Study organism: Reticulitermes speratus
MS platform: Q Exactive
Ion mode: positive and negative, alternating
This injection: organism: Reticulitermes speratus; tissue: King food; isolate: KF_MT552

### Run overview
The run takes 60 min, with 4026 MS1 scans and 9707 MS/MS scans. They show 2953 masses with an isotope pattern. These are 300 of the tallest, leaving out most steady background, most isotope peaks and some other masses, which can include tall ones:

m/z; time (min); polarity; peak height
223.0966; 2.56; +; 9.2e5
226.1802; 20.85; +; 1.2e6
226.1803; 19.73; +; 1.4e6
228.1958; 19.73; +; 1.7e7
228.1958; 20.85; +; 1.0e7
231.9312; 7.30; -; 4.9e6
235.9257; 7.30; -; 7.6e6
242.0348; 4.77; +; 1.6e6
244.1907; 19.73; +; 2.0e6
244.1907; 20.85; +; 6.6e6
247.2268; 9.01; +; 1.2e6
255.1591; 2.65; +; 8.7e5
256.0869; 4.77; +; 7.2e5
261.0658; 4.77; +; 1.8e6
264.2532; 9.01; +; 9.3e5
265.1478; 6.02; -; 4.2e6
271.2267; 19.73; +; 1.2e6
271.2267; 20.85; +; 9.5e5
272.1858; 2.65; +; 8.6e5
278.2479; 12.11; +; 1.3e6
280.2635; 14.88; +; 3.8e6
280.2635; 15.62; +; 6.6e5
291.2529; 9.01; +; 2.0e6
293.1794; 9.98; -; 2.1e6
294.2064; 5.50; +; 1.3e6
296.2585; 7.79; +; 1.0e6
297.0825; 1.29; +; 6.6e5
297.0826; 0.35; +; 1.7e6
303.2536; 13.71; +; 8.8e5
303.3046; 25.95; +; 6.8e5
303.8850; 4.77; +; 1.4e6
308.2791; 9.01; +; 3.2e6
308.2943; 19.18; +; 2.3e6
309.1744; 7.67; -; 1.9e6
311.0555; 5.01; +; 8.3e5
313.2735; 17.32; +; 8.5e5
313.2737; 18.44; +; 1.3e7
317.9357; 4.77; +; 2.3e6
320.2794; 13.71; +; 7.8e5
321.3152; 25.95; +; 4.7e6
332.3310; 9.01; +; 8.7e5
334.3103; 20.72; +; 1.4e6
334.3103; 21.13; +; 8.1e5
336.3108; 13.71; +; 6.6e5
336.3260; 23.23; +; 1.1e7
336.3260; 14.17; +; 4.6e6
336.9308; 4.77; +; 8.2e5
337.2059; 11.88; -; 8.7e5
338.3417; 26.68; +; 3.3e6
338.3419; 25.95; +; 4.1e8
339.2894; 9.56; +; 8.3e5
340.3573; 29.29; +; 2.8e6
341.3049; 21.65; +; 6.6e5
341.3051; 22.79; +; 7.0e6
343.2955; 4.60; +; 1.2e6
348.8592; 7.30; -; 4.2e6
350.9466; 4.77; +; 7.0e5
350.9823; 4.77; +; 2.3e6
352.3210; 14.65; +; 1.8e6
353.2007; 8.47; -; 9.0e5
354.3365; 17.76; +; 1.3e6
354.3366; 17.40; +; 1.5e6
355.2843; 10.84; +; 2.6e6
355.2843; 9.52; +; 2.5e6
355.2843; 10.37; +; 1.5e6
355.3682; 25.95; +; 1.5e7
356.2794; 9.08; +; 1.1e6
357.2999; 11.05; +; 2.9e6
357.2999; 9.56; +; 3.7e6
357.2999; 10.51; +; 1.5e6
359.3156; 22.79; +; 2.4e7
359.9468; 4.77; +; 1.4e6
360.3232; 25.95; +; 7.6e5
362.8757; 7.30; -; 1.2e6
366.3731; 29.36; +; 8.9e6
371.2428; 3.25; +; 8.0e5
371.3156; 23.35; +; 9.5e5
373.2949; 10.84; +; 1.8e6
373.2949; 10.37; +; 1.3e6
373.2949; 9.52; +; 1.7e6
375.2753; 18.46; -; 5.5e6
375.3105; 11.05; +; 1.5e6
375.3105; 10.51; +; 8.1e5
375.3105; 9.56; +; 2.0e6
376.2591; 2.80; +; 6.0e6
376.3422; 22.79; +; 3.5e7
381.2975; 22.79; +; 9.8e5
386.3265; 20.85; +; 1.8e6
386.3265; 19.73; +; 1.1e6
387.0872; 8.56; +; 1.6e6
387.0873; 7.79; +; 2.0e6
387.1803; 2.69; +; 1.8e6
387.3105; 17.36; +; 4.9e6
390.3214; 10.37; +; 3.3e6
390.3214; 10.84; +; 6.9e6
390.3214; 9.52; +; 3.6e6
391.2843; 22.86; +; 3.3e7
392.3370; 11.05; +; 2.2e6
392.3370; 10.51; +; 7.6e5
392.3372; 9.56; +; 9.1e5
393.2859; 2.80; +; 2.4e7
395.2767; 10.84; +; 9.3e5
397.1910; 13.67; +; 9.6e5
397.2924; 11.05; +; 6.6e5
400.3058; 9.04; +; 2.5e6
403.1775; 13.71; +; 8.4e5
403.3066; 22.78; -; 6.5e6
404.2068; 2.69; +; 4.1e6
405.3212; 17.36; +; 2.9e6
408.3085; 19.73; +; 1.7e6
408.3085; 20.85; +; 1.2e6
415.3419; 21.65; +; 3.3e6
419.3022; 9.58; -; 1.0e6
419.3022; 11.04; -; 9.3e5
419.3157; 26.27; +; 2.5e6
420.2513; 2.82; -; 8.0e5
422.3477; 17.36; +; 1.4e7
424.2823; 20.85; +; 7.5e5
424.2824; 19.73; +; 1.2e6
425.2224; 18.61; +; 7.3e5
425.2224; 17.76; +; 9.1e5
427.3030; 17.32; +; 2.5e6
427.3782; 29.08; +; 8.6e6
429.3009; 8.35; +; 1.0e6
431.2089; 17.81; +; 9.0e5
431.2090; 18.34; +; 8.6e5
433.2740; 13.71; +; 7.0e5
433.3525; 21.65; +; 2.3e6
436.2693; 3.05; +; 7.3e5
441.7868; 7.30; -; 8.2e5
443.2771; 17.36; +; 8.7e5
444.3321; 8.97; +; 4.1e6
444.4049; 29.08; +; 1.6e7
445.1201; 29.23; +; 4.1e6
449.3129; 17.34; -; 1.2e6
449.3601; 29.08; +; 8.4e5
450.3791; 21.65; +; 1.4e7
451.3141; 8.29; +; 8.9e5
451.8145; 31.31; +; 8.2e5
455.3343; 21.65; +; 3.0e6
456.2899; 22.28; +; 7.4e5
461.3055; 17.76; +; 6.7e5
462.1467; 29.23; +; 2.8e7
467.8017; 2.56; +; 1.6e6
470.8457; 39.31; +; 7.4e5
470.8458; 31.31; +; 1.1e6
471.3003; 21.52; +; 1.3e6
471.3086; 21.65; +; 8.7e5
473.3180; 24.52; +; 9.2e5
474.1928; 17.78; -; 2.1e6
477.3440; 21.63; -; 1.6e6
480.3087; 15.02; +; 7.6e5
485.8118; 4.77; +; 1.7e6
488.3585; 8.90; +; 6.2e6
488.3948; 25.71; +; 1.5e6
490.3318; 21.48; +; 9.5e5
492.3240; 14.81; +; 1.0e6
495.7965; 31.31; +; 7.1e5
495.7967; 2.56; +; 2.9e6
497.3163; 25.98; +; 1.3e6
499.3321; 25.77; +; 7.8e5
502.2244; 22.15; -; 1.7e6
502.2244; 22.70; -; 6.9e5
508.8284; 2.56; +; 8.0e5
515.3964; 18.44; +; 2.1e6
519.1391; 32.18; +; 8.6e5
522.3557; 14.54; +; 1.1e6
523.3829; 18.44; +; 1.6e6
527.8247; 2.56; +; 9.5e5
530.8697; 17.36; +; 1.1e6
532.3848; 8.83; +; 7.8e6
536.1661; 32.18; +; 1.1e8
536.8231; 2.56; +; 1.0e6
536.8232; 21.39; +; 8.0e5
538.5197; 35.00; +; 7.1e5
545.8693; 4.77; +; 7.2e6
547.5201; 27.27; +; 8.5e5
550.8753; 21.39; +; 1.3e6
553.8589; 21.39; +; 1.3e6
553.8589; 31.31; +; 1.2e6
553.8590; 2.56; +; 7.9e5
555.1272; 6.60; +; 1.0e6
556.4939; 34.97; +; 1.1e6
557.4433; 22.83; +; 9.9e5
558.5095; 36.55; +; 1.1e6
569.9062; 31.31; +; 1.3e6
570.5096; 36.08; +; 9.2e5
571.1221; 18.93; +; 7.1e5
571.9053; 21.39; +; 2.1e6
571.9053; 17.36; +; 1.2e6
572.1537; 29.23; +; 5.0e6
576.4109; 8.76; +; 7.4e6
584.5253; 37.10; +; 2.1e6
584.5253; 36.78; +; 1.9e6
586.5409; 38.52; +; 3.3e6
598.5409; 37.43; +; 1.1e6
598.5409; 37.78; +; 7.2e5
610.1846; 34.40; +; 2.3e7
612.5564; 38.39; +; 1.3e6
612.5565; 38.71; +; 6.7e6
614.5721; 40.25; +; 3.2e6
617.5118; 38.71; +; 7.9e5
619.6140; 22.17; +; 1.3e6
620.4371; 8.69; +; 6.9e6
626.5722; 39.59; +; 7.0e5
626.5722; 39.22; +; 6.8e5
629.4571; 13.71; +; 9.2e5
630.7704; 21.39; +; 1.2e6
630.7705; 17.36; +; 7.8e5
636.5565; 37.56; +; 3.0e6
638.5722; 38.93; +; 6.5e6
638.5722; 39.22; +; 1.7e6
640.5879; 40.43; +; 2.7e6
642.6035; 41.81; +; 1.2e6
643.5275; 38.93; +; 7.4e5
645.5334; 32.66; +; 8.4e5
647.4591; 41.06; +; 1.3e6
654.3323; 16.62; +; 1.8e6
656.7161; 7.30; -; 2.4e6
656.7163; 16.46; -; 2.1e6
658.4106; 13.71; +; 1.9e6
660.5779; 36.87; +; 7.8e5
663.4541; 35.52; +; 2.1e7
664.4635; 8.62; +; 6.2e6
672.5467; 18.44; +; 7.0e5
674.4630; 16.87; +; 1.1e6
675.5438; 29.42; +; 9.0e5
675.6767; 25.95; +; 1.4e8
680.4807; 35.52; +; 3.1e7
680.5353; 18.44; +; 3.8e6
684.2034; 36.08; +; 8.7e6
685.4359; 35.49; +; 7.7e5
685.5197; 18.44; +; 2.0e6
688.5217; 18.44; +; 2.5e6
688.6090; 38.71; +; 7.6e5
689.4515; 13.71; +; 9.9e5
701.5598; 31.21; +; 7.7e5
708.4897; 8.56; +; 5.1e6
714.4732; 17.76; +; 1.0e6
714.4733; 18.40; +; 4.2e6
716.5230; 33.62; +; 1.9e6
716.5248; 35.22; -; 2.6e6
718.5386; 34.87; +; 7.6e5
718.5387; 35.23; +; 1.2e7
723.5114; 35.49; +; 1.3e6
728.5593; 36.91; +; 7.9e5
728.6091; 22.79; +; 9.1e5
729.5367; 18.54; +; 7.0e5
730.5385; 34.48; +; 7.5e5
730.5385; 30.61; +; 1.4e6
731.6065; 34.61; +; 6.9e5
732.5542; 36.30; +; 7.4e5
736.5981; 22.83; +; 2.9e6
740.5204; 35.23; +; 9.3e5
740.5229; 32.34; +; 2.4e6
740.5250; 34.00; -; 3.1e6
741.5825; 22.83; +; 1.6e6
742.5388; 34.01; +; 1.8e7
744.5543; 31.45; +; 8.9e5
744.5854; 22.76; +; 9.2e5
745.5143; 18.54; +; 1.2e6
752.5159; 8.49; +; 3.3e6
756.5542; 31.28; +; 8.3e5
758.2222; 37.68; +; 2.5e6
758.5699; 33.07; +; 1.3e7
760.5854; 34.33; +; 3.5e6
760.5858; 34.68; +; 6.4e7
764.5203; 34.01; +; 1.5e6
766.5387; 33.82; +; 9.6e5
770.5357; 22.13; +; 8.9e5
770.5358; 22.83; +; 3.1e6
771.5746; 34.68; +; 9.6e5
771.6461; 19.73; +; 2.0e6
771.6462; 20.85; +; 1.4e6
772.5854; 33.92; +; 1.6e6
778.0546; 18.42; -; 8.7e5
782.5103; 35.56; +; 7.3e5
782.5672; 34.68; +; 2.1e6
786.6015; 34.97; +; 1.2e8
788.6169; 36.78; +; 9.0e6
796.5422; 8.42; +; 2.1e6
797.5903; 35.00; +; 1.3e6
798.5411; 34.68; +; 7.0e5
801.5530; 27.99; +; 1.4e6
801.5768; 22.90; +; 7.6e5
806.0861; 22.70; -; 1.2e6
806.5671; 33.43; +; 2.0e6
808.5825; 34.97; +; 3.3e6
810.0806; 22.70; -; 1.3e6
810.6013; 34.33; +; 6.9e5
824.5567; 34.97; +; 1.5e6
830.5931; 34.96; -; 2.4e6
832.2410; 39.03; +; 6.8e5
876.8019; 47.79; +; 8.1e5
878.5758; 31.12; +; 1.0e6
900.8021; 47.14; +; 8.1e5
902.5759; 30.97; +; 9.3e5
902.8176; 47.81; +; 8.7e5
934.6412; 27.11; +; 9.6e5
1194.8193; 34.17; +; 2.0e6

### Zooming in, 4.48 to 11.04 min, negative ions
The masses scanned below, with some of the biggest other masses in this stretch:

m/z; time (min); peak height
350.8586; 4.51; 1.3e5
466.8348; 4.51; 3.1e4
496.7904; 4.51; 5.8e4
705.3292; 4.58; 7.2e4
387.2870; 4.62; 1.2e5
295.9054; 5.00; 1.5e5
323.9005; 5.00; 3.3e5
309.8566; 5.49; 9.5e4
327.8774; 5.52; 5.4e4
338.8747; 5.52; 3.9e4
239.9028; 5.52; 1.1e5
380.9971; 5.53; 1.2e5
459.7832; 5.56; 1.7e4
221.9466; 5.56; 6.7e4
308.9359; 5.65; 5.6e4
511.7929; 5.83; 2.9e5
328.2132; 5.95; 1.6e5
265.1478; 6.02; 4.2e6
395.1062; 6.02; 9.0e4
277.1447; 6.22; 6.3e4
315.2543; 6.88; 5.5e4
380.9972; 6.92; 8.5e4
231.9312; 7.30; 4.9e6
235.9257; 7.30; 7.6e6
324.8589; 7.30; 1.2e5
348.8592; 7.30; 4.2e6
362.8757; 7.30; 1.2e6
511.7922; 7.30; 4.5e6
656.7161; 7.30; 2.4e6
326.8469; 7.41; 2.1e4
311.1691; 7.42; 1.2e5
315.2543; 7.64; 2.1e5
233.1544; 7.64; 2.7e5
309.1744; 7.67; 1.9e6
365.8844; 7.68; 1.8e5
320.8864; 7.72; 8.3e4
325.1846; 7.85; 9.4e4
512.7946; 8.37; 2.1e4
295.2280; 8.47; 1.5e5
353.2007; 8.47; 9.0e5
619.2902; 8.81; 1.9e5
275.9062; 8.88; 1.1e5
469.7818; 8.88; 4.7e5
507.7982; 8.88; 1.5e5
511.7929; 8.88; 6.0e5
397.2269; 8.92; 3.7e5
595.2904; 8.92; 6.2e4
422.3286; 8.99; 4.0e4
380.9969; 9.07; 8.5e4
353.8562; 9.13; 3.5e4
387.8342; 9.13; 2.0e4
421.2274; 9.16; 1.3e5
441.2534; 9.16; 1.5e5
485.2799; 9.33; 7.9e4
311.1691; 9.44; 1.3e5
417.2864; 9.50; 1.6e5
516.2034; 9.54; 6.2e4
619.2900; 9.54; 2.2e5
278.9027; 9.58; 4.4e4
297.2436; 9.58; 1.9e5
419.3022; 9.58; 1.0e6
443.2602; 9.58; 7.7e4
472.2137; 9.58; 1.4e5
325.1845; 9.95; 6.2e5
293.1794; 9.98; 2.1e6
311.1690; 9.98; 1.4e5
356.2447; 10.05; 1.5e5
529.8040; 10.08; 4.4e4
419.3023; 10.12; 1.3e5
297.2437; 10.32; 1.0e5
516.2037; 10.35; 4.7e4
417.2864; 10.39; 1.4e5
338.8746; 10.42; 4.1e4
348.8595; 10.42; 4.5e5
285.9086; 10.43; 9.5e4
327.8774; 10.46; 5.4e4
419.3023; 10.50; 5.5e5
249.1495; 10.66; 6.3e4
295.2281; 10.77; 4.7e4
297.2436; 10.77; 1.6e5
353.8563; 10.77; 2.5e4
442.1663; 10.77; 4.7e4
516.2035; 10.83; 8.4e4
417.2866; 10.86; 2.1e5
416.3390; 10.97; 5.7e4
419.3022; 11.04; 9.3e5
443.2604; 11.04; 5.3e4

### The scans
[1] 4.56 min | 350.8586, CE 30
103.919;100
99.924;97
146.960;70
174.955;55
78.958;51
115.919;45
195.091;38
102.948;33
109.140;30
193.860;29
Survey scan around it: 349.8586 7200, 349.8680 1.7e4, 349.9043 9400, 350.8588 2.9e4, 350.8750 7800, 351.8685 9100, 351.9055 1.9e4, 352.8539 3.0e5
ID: Reads as inorganic or metal-containing ion. Estimated probability 0.65.

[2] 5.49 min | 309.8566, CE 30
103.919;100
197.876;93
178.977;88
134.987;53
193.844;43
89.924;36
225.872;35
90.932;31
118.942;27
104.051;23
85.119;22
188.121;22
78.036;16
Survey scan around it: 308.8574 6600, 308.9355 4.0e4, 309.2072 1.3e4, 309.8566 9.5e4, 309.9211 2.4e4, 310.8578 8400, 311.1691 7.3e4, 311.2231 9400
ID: Reads as inorganic or metal-containing ion. Estimated probability 0.80.

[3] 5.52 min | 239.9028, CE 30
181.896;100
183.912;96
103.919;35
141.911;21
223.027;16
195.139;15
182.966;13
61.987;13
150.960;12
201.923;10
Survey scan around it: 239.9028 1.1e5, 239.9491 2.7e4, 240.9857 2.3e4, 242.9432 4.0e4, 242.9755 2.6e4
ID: Reads as inorganic or metal-containing ion. Estimated probability 0.80.

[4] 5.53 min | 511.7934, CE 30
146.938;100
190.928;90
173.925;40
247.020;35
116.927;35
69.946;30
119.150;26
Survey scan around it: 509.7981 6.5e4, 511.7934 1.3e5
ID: Reads as inorganic or metal-containing ion. Estimated probability 0.80.

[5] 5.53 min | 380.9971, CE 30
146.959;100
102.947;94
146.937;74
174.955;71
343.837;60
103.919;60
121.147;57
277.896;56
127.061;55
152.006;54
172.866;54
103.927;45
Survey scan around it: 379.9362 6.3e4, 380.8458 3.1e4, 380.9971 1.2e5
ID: Reads as inorganic or metal-containing ion. Estimated probability 0.65.

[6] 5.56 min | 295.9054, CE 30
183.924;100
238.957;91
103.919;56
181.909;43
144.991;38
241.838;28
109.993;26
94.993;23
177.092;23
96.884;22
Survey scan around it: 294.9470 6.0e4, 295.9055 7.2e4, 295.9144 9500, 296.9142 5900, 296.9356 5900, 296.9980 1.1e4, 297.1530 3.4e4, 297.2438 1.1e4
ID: Reads as inorganic or metal-containing ion. Estimated probability 0.80.

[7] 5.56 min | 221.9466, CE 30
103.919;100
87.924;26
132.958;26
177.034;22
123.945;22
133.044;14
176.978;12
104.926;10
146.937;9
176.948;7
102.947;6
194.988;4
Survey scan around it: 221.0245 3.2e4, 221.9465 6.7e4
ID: Reads as inorganic or metal-containing ion. Estimated probability 0.80.

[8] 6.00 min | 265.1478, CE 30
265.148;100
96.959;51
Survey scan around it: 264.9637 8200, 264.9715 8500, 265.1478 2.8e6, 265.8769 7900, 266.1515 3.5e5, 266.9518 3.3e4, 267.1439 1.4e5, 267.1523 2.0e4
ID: The ion is C12H25O4S-. A better scan would help confirm this.

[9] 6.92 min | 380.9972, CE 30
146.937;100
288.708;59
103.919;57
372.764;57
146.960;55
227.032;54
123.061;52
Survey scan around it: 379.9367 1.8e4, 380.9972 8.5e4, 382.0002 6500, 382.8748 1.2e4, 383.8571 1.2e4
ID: Reads as inorganic or metal-containing ion. Estimated probability 0.65.

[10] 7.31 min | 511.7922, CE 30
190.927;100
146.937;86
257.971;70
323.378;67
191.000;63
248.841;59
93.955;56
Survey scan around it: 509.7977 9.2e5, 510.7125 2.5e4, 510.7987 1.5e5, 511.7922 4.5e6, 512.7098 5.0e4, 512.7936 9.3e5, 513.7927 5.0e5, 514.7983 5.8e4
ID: Reads as inorganic or metal-containing ion. Estimated probability 0.65.

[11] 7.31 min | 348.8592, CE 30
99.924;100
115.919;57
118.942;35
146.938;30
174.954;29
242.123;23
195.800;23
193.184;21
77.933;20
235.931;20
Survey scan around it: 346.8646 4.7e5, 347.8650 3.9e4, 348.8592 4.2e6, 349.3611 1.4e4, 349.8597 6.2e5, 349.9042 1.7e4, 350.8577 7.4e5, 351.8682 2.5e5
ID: Reads as inorganic or metal-containing ion. Estimated probability 0.65.

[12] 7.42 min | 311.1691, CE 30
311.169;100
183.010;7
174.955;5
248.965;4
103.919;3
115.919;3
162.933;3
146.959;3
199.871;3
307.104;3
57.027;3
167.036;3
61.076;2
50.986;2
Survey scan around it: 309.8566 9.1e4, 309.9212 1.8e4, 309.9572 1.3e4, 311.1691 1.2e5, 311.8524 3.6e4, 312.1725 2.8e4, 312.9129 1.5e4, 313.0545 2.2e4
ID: Tentative composition C17H27O3S-. A better scan would help confirm this.

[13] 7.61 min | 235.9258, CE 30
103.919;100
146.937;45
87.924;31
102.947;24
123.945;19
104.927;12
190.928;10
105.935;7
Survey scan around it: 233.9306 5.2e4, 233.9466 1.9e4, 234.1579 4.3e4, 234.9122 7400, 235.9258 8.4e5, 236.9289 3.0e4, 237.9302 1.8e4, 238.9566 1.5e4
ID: Reads as inorganic or metal-containing ion. Estimated probability 0.80.

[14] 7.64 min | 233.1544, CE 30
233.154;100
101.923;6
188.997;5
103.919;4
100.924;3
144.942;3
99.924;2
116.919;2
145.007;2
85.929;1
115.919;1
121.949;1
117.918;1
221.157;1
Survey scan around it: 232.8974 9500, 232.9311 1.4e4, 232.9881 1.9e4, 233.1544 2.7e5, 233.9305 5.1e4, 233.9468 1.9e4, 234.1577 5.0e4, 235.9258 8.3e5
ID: Reads as inorganic or metal-containing ion. Estimated probability 0.80.

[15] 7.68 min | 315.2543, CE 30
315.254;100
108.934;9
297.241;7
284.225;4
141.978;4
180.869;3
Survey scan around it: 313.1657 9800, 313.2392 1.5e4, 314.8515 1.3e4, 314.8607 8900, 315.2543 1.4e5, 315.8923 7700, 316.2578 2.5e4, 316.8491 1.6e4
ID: Tentative composition C18H35O4-.

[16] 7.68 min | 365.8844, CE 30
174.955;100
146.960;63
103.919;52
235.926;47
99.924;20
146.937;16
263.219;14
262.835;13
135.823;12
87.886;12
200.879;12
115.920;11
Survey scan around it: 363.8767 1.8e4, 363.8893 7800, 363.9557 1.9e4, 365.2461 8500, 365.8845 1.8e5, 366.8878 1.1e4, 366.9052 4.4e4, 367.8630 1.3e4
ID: Reads as inorganic or metal-containing ion. Estimated probability 0.80.

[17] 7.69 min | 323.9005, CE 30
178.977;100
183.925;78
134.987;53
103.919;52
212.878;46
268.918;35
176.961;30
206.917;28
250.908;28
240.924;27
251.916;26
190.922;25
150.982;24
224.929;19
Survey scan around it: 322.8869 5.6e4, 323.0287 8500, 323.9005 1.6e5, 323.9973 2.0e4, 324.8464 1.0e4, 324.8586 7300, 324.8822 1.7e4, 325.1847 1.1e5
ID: Reads as inorganic or metal-containing ion. Estimated probability 0.80.

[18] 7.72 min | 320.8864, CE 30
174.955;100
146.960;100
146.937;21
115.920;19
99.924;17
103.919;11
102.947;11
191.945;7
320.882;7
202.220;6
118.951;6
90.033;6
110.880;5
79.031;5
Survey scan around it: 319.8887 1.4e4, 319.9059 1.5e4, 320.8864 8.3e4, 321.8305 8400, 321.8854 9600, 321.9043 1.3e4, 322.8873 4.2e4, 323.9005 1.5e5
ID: Reads as inorganic or metal-containing ion. Estimated probability 0.80.

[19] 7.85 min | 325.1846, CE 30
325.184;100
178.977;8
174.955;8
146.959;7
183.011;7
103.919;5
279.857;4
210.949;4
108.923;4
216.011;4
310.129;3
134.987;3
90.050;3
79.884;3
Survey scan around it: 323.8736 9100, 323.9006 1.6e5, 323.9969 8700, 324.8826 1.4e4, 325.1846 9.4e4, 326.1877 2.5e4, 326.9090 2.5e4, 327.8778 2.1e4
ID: C18H29O3S-; most likely C18H30O3S as [M-H]-. No structure assigned.

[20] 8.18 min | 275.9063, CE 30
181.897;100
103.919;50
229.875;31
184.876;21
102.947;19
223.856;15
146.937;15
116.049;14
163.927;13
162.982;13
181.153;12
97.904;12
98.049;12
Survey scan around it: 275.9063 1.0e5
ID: Reads as inorganic or metal-containing ion. Estimated probability 0.65.

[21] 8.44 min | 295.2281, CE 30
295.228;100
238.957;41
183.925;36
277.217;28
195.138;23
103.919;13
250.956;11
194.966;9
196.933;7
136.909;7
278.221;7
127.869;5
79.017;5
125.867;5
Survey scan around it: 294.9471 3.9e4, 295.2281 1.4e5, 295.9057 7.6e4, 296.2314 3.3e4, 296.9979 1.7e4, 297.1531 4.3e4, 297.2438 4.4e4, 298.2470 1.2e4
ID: Tentative composition C18H31O3-.

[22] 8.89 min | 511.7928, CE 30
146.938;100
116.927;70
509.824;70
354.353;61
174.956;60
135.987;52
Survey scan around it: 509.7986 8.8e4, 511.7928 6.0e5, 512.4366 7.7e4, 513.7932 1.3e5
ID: Reads as inorganic or metal-containing ion. Estimated probability 0.65.

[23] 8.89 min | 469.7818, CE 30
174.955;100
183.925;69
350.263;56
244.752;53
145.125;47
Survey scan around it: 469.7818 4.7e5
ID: Reads as inorganic or metal-containing ion. Estimated probability 0.65.

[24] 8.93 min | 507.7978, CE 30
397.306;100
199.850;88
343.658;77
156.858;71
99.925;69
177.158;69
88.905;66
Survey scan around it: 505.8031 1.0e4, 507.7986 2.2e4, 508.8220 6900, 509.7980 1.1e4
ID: Reads as inorganic or metal-containing ion. Estimated probability 0.65.

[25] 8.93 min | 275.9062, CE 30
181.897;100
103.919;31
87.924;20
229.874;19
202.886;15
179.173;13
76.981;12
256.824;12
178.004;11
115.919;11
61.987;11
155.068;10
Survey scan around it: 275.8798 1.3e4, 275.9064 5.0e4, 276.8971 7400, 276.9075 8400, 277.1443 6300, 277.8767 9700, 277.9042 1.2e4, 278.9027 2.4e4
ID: Reads as inorganic or metal-containing ion. Estimated probability 0.65.

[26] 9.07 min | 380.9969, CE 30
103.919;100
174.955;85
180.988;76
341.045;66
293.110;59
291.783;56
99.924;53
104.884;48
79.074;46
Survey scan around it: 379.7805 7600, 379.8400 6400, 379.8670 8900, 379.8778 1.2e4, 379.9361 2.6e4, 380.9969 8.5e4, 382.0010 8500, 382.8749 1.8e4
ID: Reads as inorganic or metal-containing ion. Estimated probability 0.65.

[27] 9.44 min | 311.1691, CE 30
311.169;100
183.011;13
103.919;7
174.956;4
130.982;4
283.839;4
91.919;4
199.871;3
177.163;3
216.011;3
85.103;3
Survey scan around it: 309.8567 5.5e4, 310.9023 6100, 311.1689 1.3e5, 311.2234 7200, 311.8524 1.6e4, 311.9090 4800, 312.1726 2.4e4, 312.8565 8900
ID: Tentative composition C17H27O3S-. A better scan would help confirm this.

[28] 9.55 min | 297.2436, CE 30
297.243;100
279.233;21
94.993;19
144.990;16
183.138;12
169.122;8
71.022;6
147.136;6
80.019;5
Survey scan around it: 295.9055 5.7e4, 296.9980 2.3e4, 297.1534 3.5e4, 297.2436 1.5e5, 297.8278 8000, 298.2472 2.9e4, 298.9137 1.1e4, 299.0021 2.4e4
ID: The ion is C18H33O3-.

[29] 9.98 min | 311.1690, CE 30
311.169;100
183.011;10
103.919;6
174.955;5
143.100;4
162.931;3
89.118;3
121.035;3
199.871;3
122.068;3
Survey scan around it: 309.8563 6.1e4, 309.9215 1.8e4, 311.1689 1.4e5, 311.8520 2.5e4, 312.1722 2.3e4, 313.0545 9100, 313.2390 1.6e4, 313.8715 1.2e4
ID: Tentative composition C17H27O3S-. A better scan would help confirm this.

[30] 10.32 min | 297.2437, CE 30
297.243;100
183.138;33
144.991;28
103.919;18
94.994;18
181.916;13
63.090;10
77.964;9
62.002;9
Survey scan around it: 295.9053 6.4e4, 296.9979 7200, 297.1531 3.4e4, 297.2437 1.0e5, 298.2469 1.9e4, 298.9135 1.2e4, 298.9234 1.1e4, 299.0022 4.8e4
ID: Tentative composition C18H33O3-.

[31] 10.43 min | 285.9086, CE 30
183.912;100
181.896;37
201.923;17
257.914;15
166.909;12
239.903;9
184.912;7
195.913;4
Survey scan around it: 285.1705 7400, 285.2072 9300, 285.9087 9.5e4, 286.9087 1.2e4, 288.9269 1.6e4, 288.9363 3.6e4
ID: Reads as inorganic or metal-containing ion. Estimated probability 0.80.

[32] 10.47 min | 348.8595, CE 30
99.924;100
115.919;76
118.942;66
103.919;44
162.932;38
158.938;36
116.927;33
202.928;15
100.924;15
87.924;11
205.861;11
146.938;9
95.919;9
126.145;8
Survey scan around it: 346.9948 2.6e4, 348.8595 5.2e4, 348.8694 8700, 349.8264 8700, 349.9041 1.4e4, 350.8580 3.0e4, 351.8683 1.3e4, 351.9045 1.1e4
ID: Reads as inorganic or metal-containing ion. Estimated probability 0.80.

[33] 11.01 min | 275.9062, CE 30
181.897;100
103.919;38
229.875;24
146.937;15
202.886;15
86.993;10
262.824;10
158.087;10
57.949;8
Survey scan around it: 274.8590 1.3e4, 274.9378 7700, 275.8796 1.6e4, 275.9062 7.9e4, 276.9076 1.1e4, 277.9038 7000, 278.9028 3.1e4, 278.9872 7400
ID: Reads as inorganic or metal-containing ion. Estimated probability 0.80.

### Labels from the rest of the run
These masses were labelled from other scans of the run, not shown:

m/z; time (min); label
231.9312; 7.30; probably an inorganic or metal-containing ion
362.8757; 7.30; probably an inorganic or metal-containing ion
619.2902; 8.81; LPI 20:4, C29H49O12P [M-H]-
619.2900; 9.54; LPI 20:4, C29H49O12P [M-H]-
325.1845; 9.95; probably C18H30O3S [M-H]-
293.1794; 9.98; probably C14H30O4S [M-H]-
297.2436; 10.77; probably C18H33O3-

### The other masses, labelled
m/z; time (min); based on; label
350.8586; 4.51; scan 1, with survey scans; probably an isotope peak of 348.8595
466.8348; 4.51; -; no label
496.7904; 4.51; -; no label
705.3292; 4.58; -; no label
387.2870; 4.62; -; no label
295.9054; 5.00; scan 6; probably an inorganic or metal-containing ion
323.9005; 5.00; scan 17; probably an inorganic or metal-containing ion
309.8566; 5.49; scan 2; probably an inorganic or metal-containing ion
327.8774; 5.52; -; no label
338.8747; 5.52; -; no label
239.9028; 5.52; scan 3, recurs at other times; probably an inorganic or metal-containing ion (perhaps background, or a peak's tail)
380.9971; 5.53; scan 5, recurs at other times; probably an inorganic or metal-containing ion (perhaps background, or a peak's tail)
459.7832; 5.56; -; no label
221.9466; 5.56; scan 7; probably an inorganic or metal-containing ion
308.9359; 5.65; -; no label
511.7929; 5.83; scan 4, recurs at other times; probably an inorganic or metal-containing ion (perhaps background, or a peak's tail)
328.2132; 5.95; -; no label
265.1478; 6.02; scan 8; probably C12H25O4S-
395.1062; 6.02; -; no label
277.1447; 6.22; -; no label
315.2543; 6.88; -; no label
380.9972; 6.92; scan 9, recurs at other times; probably an inorganic or metal-containing ion (perhaps background, or a peak's tail)
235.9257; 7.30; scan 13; probably an inorganic or metal-containing ion
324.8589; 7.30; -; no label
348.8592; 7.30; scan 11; probably an inorganic or metal-containing ion
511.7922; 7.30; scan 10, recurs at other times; probably an inorganic or metal-containing ion (perhaps background, or a peak's tail)
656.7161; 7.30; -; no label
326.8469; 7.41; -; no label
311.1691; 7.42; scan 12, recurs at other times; tentatively C17H27O3S- (perhaps background, or a peak's tail)
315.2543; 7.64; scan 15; tentatively C18H35O4-
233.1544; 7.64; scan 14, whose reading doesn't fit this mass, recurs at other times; no label (perhaps background, or a peak's tail)
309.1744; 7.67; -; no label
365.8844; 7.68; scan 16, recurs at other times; probably an inorganic or metal-containing ion (perhaps background, or a peak's tail)
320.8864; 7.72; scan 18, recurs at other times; probably an inorganic or metal-containing ion (perhaps background, or a peak's tail)
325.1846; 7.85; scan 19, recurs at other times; probably C18H30O3S [M-H]- (perhaps background, or a peak's tail)
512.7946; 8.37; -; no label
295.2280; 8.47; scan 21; tentatively C18H31O3-
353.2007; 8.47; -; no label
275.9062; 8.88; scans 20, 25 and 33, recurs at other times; probably an inorganic or metal-containing ion (perhaps background, or a peak's tail)
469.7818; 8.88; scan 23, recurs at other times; probably an inorganic or metal-containing ion (perhaps background, or a peak's tail)
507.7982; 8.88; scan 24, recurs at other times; probably an inorganic or metal-containing ion (perhaps background, or a peak's tail)
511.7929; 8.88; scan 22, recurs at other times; probably an inorganic or metal-containing ion (perhaps background, or a peak's tail)
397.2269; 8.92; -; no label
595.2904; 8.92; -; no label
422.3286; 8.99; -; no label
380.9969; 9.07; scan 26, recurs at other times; probably an inorganic or metal-containing ion (perhaps background, or a peak's tail)
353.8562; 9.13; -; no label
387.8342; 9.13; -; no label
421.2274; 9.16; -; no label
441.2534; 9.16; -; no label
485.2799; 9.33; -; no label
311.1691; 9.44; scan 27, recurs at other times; tentatively C17H27O3S- (perhaps background, or a peak's tail)
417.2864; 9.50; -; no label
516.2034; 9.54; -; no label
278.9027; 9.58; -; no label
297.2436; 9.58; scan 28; probably C18H33O3-
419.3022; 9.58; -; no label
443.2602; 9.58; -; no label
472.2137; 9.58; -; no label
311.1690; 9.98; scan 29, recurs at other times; tentatively C17H27O3S- (perhaps background, or a peak's tail)
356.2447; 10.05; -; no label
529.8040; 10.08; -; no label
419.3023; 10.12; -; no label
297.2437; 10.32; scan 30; tentatively C18H33O3-
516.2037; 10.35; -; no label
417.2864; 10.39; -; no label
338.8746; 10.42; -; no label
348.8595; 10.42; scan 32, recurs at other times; probably an inorganic or metal-containing ion (perhaps background, or a peak's tail)
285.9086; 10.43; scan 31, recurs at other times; probably an inorganic or metal-containing ion (perhaps background, or a peak's tail)
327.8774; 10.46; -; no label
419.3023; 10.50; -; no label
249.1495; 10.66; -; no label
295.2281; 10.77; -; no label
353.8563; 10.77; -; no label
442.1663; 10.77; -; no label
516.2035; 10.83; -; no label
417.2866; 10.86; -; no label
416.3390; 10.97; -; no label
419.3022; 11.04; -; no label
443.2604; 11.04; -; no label